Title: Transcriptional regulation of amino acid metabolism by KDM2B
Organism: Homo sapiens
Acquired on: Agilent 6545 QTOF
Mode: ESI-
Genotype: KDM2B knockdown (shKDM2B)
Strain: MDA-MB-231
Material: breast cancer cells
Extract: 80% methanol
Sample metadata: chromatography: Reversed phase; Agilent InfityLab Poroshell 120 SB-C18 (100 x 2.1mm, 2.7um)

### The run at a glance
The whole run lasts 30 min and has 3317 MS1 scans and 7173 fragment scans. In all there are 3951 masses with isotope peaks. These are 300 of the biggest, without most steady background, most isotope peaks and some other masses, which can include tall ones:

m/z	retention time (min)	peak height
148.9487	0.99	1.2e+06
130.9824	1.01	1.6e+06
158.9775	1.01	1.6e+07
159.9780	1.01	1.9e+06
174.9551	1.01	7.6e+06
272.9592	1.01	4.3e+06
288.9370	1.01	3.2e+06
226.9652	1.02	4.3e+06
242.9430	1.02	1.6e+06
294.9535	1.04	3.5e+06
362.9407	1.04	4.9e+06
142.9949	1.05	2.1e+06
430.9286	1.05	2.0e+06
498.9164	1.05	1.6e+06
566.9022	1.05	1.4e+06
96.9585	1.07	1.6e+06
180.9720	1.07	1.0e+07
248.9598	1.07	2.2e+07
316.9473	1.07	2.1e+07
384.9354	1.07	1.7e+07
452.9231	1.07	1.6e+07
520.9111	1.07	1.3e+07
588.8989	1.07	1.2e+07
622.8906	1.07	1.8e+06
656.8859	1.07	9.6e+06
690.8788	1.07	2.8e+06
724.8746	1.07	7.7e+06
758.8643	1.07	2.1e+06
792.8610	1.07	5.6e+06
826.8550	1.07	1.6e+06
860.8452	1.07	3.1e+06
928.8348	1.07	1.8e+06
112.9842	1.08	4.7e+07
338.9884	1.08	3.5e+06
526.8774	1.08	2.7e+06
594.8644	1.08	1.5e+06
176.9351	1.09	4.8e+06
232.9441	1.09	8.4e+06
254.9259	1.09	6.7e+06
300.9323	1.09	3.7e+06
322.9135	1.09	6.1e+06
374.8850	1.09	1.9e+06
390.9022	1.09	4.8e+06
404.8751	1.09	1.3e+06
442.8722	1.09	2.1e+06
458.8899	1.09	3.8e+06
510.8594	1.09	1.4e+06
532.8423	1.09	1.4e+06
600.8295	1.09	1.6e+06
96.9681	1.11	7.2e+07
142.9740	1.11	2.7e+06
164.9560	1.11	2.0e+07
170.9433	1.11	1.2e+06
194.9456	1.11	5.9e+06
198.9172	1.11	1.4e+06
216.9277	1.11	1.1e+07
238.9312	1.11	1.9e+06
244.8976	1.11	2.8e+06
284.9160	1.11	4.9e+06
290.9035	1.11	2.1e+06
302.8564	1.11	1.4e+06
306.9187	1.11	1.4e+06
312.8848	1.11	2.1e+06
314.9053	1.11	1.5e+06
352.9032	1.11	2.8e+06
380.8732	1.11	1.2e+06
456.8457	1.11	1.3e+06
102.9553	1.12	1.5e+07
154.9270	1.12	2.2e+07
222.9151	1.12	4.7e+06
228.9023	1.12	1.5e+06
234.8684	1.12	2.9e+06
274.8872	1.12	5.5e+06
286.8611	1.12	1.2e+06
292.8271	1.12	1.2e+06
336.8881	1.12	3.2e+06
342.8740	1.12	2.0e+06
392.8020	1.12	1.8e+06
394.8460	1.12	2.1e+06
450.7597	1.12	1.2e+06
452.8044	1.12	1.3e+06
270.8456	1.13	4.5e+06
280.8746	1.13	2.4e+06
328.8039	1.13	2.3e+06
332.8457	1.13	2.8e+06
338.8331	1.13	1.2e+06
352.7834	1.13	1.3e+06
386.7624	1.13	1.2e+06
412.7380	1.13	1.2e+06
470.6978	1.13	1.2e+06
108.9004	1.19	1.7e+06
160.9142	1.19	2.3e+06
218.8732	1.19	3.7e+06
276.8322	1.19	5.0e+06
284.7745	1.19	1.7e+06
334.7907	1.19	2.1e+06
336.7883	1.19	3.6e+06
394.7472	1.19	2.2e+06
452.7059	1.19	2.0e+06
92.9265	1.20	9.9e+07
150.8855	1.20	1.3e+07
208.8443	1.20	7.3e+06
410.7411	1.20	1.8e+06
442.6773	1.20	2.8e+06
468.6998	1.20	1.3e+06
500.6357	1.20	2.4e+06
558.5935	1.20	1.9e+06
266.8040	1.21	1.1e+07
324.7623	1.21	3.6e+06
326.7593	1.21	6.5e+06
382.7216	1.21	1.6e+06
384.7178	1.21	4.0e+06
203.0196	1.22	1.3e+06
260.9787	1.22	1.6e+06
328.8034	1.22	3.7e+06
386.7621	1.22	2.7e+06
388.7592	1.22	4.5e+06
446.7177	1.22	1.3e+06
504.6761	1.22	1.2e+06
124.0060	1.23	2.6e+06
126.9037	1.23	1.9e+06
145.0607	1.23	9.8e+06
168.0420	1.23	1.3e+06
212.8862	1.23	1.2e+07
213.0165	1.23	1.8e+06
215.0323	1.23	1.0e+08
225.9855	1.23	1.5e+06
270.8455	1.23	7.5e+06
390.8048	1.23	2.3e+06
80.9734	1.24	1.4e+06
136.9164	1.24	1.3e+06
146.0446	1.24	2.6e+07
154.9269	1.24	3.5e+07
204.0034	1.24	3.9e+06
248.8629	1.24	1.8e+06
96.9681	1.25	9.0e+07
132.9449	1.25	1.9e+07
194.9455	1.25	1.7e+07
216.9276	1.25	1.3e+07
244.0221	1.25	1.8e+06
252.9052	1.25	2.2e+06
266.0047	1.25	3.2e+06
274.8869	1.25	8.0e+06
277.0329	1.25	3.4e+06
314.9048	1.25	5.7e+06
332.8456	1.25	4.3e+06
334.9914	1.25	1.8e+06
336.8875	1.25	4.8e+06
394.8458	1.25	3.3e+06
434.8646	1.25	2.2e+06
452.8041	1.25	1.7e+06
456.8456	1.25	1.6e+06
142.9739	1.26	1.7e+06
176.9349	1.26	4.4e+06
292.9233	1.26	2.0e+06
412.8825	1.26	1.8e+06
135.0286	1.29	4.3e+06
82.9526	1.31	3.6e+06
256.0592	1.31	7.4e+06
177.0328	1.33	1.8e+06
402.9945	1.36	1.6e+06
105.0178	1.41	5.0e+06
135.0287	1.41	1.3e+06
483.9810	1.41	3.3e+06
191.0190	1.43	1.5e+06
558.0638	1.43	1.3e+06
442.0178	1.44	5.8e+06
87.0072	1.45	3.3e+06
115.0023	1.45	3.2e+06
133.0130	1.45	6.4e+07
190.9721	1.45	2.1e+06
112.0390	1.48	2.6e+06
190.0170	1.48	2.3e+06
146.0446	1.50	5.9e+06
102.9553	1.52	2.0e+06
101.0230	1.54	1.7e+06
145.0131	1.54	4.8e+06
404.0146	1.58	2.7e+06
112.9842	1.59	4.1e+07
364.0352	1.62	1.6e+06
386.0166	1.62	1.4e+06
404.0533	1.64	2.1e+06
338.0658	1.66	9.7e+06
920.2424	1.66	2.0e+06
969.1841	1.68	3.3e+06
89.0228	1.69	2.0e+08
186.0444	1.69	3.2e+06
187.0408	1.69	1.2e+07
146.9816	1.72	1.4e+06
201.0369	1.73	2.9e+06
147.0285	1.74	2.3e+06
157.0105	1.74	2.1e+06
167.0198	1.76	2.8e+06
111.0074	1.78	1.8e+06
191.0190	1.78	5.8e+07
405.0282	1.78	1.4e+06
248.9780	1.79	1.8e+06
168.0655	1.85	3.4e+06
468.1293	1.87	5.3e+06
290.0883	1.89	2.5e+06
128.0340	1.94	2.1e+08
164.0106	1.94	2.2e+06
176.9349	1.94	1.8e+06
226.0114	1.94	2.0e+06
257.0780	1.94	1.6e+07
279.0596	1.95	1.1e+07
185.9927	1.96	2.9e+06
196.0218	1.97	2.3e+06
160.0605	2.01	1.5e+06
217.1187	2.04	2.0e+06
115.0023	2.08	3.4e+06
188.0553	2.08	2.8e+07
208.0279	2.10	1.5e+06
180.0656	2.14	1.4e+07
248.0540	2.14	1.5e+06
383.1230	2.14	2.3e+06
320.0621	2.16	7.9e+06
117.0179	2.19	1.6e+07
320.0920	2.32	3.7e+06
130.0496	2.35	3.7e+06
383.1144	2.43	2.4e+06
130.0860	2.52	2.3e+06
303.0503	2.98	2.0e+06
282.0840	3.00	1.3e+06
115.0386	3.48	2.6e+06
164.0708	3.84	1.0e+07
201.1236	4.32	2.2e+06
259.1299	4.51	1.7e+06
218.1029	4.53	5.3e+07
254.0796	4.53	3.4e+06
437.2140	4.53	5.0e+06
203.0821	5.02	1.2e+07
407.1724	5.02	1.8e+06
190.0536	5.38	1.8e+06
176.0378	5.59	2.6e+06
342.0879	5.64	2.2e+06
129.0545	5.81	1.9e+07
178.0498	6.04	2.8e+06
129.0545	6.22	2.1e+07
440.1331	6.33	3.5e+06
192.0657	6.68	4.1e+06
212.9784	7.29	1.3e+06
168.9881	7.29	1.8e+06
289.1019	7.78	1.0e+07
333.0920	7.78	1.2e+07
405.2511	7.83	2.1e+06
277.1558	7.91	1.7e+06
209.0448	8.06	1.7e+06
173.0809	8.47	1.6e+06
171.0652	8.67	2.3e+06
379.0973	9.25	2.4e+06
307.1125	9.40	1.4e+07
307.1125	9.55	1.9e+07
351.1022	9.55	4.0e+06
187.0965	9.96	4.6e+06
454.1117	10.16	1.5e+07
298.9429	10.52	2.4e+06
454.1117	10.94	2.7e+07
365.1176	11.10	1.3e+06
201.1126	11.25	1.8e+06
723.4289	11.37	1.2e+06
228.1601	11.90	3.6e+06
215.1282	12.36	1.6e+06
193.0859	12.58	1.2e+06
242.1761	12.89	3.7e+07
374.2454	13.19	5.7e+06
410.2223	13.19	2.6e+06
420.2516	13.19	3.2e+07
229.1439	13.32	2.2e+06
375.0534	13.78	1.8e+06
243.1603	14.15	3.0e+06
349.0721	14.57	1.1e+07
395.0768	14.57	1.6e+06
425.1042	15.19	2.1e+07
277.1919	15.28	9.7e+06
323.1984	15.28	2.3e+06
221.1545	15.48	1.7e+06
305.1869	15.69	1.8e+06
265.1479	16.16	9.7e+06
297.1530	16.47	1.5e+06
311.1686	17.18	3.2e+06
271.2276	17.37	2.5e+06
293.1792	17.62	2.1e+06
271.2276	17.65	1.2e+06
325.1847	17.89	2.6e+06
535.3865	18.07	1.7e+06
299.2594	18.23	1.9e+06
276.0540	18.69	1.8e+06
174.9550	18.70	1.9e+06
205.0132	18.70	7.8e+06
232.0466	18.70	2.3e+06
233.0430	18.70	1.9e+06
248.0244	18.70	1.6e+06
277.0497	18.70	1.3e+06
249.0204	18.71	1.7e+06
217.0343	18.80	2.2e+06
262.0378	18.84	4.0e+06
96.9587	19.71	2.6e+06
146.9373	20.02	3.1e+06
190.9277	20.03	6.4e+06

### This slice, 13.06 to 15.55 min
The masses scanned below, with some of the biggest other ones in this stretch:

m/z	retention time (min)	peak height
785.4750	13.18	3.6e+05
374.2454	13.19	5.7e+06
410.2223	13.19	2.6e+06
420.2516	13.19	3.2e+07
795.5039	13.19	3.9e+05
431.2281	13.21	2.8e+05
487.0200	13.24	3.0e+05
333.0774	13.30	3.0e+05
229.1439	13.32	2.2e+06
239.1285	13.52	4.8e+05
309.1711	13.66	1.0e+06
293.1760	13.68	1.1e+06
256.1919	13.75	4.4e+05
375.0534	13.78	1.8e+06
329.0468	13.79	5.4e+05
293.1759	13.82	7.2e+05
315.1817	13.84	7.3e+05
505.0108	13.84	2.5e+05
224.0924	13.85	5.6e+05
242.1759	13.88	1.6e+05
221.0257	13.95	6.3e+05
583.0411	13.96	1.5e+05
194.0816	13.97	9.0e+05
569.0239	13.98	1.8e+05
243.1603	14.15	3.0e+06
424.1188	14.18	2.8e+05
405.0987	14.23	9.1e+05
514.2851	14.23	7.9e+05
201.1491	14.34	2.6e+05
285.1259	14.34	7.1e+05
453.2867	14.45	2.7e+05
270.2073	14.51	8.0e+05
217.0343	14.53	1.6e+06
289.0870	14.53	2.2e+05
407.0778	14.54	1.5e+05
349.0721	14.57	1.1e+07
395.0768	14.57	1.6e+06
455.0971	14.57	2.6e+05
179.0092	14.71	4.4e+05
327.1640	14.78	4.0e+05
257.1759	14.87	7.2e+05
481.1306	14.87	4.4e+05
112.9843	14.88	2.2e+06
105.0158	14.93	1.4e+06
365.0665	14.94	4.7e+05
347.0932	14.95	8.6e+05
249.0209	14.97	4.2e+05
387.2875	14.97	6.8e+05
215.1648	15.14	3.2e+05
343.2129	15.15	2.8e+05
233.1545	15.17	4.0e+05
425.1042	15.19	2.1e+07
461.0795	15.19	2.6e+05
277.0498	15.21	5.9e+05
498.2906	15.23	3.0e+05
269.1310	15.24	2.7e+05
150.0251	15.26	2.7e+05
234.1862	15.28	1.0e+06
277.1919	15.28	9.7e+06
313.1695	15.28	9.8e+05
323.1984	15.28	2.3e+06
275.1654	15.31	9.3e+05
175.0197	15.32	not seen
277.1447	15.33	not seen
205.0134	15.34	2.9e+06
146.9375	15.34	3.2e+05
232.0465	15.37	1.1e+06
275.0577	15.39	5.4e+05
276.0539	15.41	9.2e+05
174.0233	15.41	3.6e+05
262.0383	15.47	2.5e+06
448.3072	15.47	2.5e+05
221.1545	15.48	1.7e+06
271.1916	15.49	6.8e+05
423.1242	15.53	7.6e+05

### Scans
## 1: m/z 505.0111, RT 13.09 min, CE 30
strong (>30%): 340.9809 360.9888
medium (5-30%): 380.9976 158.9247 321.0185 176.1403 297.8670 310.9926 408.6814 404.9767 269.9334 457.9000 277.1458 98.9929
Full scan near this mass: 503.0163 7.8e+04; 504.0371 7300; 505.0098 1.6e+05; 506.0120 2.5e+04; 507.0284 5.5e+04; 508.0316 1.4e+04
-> Likely inorganic or metal-containing ion. A better scan would help confirm this. Confidence 0.78.

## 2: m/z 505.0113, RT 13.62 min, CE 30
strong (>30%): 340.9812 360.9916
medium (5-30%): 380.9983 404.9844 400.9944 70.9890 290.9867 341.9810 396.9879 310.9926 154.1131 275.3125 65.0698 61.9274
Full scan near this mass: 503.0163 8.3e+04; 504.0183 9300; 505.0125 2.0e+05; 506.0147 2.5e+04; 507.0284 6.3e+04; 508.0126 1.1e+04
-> Likely inorganic or metal-containing ion. A better scan would help confirm this. Confidence 0.78.

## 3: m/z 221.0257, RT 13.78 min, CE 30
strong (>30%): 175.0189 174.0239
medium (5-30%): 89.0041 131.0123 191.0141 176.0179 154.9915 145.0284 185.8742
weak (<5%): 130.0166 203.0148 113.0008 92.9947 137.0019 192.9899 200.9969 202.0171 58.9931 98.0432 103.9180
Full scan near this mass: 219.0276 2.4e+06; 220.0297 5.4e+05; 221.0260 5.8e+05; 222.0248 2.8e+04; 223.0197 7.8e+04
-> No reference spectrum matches. No confident formula. Neutral losses: CH2O to 191.0141, CH2O2 to 175.0189.

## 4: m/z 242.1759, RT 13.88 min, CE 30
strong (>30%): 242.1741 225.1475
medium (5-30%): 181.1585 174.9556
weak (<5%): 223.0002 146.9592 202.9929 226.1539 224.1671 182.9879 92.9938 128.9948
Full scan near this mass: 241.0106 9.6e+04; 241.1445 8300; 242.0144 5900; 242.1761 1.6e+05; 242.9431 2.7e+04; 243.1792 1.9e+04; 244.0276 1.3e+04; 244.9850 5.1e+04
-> C13H24NO3-; most likely C13H25NO3 as [M-H]-. No structure assigned. Confidence 0.97.
Peak formulas, by exact mass: 181.1585 = C12H21O- (CH3NO2 lost) | 225.1475 = C13H21O3- (NH3 lost) | 242.1741 = C13H24NO3- (precursor)
Chance of each structure for C13H25NO3 [M-H]-: 13-amino-13-oxotridecanoic acid, NC(=O)CCCCCCCCCCCC(=O)O (in silico) 18% | other 82%

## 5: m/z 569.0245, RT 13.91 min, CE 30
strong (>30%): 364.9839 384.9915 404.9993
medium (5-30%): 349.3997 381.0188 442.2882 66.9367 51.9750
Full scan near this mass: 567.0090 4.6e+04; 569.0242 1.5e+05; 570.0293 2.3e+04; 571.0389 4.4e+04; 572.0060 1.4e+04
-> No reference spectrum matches. Tentative formulas, best first: C22H19O14P2- 0.31.

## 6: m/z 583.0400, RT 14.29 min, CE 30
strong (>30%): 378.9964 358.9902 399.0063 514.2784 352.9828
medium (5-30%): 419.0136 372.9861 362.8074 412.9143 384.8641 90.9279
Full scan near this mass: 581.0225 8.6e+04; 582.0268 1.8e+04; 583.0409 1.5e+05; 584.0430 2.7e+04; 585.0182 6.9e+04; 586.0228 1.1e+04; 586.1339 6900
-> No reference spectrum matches. Tentative formulas, best first: C23H21O14P2- 0.50. If right, neutral C23H22O14P2, [M-H]-. If C23H21O14P2-: peaks explained: 419.0136 C18H12O10P-, 378.9964 C12H13O10P2-, 358.9902 C9H13O11P2-.

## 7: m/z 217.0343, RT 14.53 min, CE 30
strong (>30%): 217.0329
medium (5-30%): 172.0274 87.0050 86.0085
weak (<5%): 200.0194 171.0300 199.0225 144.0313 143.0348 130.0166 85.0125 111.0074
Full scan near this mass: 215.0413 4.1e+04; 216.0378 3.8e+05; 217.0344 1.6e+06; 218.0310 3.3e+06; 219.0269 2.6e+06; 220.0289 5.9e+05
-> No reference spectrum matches. No confident formula. Neutral losses: H2O to 199.0225.

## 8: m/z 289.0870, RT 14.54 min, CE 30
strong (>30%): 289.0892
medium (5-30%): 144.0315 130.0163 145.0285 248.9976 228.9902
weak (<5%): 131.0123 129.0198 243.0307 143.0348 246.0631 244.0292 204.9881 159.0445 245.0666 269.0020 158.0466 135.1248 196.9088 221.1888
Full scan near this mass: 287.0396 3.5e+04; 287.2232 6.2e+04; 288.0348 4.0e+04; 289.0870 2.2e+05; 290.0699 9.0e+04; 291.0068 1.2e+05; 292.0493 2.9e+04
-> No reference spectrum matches. Tentative formulas, best first: C14H14ClN4O- 0.14.

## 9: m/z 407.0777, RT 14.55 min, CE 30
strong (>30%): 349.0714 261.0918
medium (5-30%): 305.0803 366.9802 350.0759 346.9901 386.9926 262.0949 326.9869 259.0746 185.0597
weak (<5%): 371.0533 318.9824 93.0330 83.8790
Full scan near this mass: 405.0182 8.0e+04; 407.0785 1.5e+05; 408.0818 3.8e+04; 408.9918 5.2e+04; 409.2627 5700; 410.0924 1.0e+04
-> C22H15O8-; most likely C22H16O8 as [M-H]-. No structure assigned.

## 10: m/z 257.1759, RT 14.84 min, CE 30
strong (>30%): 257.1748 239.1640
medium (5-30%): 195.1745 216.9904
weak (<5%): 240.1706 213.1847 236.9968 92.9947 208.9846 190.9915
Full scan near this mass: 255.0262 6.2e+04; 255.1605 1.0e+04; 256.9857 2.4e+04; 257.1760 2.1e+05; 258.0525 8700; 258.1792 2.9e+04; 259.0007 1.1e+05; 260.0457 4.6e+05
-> Tentatively Tetradecanedioic acid, O=C(O)CCCCCCCCCCCCC(=O)O or a related isomer (C14H26O4, [M-H]-). Confidence 0.65. Likely class: Fatty Acyls.
Peak formulas, by exact mass: 195.1745 = C13H23O- (CH2O3 lost) | 213.1847 = C13H25O2- (CO2 lost) | 239.1640 = C14H23O3- (H2O lost) | 257.1748 = C14H25O4- (precursor)

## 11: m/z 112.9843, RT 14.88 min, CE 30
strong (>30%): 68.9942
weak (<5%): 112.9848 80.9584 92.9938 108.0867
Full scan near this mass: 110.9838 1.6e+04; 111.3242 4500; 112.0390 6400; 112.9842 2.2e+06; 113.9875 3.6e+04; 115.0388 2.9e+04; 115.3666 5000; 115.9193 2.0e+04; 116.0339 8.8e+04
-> C2F3O2-; most likely C2HF3O2 as [M-H]-. No structure assigned. Confidence 0.81. Likely class: Carboxylic acids and derivatives.
Peak formulas, by exact mass: 68.9942 = CF3- (CO2 lost) | 112.9848 = C2F3O2- (precursor)
Chance of each structure for C2HF3O2 [M-H]-: Trifluoroacetic acid, O=C(O)C(F)(F)F 30% | 2,2-difluoro-2-hydroxyacetyl fluoride, O=C(F)C(O)(F)F 4% | other 66%

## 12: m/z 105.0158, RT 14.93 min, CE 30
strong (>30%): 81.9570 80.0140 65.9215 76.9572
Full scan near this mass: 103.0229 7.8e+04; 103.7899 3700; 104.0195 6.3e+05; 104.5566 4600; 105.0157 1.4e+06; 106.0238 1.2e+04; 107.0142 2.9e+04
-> Likely inorganic or metal-containing ion. Confidence 0.65.

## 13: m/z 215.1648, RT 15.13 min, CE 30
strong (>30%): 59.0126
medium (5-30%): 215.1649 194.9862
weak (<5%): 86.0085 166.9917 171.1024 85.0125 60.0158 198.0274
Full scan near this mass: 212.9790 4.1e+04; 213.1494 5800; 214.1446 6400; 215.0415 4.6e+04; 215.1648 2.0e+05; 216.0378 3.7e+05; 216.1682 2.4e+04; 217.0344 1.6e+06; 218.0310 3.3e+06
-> [M-H]- of C12H24O3; probably 3-hydroxylauric acid, CCCCCCCCCC(O)CC(=O)O or a near isomer. Confidence 0.73.
Peak formulas, by exact mass: 59.0126 = C2H3O2- | 215.1649 = C12H23O3- (precursor)

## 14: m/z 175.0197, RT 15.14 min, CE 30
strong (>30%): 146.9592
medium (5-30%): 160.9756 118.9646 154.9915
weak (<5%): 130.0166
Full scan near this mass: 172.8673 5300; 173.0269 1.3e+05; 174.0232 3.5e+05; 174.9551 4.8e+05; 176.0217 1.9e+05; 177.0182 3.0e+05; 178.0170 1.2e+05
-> Likely inorganic or metal-containing ion. Confidence 0.80.

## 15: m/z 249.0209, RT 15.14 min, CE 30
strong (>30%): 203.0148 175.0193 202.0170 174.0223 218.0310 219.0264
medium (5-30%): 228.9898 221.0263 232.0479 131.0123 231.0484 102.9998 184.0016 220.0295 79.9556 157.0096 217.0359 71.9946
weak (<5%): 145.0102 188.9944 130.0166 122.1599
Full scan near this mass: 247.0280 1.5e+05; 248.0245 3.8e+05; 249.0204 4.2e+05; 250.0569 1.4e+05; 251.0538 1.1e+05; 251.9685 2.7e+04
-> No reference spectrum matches. No confident formula. Neutral losses: CH2O2 to 203.0148, C2H2O3 to 175.0193.

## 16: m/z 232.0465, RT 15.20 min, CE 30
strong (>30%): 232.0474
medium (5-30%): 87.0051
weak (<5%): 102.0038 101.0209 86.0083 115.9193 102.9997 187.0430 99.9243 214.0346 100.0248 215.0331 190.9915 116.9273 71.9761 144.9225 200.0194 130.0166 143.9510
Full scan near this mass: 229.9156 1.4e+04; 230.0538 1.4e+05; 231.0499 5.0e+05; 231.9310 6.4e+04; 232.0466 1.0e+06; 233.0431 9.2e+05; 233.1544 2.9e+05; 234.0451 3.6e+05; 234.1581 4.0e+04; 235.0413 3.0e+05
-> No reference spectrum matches. No confident formula. Neutral losses: H2O to 214.0346, CH4O to 200.0194.

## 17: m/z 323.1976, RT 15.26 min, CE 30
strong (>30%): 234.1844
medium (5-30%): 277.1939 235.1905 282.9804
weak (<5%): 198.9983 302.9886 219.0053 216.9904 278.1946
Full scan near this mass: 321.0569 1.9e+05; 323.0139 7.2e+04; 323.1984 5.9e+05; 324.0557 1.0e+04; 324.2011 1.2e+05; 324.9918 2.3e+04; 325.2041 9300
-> Best ion formula, uncertain: C17H27N2O4-. Confidence 0.54.
Peak formulas, by exact mass: 234.1844 = C15H24NO- (C2H3NO3 lost)

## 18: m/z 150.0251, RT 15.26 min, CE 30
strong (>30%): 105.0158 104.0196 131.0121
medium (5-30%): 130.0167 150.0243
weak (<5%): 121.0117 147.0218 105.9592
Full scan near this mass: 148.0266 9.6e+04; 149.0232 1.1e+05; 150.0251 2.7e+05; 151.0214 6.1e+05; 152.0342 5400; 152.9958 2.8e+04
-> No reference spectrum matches. No confident formula. Neutral losses: HF to 130.0167, CH2O2 to 104.0196.

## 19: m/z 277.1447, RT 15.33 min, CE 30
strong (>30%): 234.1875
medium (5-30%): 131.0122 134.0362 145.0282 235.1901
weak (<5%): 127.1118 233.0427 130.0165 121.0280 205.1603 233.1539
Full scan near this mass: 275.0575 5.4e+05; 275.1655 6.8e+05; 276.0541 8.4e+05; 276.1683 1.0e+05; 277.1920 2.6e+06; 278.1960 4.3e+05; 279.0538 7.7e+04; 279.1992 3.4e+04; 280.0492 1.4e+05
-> C16H21O4-; most likely C16H22O4 as [M-H]-. No structure assigned. Some main peaks are unassigned, so the spectrum may be mixed.

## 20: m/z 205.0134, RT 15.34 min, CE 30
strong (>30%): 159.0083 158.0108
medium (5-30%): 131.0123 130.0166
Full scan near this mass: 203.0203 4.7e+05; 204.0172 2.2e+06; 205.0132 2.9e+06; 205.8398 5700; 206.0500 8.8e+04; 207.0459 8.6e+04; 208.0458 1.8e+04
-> Best ion formula, uncertain: C10H5O5-. Another ion of the same compound would help confirm this. Confidence 0.69.

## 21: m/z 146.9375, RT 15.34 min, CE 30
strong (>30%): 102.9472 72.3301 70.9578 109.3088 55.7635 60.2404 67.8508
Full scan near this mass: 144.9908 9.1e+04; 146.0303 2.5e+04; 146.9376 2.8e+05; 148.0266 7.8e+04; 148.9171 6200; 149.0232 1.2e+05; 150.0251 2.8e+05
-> Likely inorganic or metal-containing ion. A better scan would help confirm this. Confidence 0.78.

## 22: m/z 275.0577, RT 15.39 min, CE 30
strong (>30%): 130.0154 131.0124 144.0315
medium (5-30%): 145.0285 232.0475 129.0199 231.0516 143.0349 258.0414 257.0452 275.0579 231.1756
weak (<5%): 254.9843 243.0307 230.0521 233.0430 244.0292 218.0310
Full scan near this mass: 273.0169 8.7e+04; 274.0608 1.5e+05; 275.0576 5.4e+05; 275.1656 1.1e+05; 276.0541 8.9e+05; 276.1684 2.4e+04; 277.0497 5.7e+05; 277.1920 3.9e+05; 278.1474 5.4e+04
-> Probably not a sample metabolite as such: nickel adduct ion, NiC12H15N3O-. Confidence 0.51.

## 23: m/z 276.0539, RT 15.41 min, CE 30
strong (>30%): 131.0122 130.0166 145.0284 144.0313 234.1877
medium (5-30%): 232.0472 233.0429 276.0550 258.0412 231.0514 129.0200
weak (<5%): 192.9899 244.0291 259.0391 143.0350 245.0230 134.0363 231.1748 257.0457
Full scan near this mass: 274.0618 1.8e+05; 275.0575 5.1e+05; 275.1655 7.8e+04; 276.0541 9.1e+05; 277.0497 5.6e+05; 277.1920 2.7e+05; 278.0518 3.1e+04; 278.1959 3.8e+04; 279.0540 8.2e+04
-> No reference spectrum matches. Tentative formulas, best first: C13H11ClN3O2- 0.28.

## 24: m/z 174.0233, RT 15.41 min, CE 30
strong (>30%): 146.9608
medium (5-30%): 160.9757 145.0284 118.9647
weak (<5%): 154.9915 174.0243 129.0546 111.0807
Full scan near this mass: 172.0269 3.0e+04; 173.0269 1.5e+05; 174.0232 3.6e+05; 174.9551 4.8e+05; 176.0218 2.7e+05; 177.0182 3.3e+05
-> Likely inorganic or metal-containing ion. Confidence 0.80.

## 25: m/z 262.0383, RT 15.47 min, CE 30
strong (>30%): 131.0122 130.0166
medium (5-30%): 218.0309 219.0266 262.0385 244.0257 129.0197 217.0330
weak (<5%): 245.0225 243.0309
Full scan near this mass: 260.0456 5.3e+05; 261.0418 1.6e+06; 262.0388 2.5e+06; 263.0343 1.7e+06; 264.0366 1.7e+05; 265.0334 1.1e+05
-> Likely metal adduct ion. Confidence 0.60.

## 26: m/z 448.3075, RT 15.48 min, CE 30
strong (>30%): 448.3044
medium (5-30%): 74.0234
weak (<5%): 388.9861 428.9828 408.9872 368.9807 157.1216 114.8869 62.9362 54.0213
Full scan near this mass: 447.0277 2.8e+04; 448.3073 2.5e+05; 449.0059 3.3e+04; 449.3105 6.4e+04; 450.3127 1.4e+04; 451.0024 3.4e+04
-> C26H42NO5-; most likely C26H43NO5 as [M-H]-. No structure assigned. Confidence 0.97. Likely class: Steroids and steroid derivatives.
Peak formulas, by exact mass: 74.0234 = C2H4NO2- | 157.1216 = C9H17O2- | 448.3044 = C26H42NO5- (precursor)
Chance of each structure for C26H43NO5 [M-H]-: glycodeoxycholic acid, CC(CCC(=O)NCC(=O)O)C1CCC2C3CCC4CC(O)CCC4(C)C3CC(O)C12C 16% | Glycoursodeoxycholic acid, CC(CCC(=O)NCC(=O)O)C1CCC2C3C(O)CC4CC(O)CCC4(C)C3CCC12C 12% | Glycohyodeoxycholic acid, CC(CCC(=O)NCC(=O)O)C1CCC2C3CC(O)C4CC(O)CCC4(C)C3CCC12C 9% | CC(CCC(=O)O)C1CCC2C3C(O)CC4CC(OC(=O)CN)CCC4(C)C3CCC12C 4% | other 59%

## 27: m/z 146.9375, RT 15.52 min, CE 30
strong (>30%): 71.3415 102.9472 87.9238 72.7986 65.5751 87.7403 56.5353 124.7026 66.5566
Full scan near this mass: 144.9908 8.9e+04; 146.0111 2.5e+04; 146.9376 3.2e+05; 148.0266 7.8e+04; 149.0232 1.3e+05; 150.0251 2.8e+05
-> Probably not a sample metabolite as such: iron adduct ion, FeC2H3O4-. Confidence 0.96.

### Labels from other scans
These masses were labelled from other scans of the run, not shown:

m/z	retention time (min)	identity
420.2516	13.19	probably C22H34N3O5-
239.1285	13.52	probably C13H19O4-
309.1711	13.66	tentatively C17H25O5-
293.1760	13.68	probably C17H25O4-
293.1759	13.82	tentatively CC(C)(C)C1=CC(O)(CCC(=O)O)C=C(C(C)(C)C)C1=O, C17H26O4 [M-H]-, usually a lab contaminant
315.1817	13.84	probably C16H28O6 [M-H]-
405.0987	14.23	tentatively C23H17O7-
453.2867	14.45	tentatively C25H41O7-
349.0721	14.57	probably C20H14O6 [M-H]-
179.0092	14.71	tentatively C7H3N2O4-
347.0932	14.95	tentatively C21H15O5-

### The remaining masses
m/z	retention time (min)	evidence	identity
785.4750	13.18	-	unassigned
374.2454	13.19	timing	probably [M-H]- of the molecule that gives 420.2516 (C21H33N3O3)
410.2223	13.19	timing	probably [M+Cl]- of the molecule that gives 420.2516 (C21H33N3O3)
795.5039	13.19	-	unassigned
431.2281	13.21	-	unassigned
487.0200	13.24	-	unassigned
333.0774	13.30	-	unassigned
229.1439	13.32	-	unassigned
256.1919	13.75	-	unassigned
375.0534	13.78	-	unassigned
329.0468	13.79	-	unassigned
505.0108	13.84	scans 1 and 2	probably an inorganic or metal-containing ion
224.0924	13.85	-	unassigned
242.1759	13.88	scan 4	probably C13H25NO3 [M-H]-
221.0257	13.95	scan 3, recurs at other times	unassigned (perhaps background, or a peak's tail)
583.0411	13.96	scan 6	unassigned
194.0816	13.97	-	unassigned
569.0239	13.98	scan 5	unassigned
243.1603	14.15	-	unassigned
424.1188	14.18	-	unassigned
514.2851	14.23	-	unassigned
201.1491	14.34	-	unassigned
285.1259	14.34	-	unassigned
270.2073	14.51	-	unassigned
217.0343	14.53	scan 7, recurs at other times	unassigned (perhaps background, or a peak's tail)
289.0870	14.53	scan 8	unassigned
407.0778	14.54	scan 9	probably C22H16O8 [M-H]-
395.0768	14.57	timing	probably [M+HCOO]- of the molecule that gives 349.0721 (C20H14O6)
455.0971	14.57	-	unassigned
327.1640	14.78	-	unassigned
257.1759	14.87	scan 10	tentatively Tetradecanedioic acid or an isomer, C14H26O4 [M-H]-
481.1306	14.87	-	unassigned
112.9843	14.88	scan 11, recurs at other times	probably C2HF3O2 [M-H]- (perhaps background, or a peak's tail)
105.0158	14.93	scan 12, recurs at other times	probably an inorganic or metal-containing ion (perhaps background, or a peak's tail)
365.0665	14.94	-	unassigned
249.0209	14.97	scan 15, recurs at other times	unassigned (perhaps background, or a peak's tail)
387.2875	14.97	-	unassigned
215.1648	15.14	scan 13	likely 3-hydroxylauric acid or an isomer, C12H24O3 [M-H]-
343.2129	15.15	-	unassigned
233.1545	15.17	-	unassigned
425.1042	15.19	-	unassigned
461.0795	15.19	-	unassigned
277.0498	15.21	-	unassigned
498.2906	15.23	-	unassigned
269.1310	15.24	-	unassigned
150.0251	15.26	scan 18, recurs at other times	unassigned (perhaps background, or a peak's tail)
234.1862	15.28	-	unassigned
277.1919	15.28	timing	probably [M-H]- of the molecule that gives 323.1984 (tentatively C16H26N2O2)
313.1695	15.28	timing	probably [M+Cl]- of the molecule that gives 323.1984 (tentatively C16H26N2O2)
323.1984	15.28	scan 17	tentatively C17H27N2O4-, which with 277.1919 and 313.1695 fits [M+HCOO]- of C16H26N2O2
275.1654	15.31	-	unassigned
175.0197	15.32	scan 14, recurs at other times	probably an inorganic or metal-containing ion (not in the survey scan, so doubtful) (perhaps background, or a peak's tail)
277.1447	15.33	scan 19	probably C16H22O4 [M-H]- (the spectrum may be mixed) (not in the survey scan, so doubtful)
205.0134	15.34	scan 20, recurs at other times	tentatively C10H5O5- (perhaps background, or a peak's tail)
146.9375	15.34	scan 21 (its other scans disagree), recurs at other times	probably an inorganic or metal-containing ion (perhaps background, or a peak's tail)
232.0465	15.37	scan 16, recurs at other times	unassigned (perhaps background, or a peak's tail)
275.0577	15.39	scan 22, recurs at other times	probably a nickel adduct ion (perhaps background, or a peak's tail)
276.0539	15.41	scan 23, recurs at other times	unassigned (perhaps background, or a peak's tail)
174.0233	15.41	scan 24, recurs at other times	probably an inorganic or metal-containing ion (perhaps background, or a peak's tail)
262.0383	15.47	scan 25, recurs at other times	probably a metal adduct ion (perhaps background, or a peak's tail)
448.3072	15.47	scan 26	probably C26H43NO5 [M-H]-
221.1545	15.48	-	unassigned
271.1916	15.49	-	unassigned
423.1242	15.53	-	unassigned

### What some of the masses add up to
- At 13.19 min, 3 masses probably come from one molecule, C21H33N3O3: 420.2516 [M+HCOO]-, 374.2454 [M-H]- and 410.2223 [M+Cl]-.
- At 14.57 min, 2 masses probably come from one molecule, C20H14O6: 349.0721 [M-H]- and 395.0768 [M+HCOO]-.
- At 15.28 min, 3 masses probably come from one molecule, C16H26N2O2: 323.1984 [M+HCOO]-, 277.1919 [M-H]- and 313.1695 [M+Cl]-.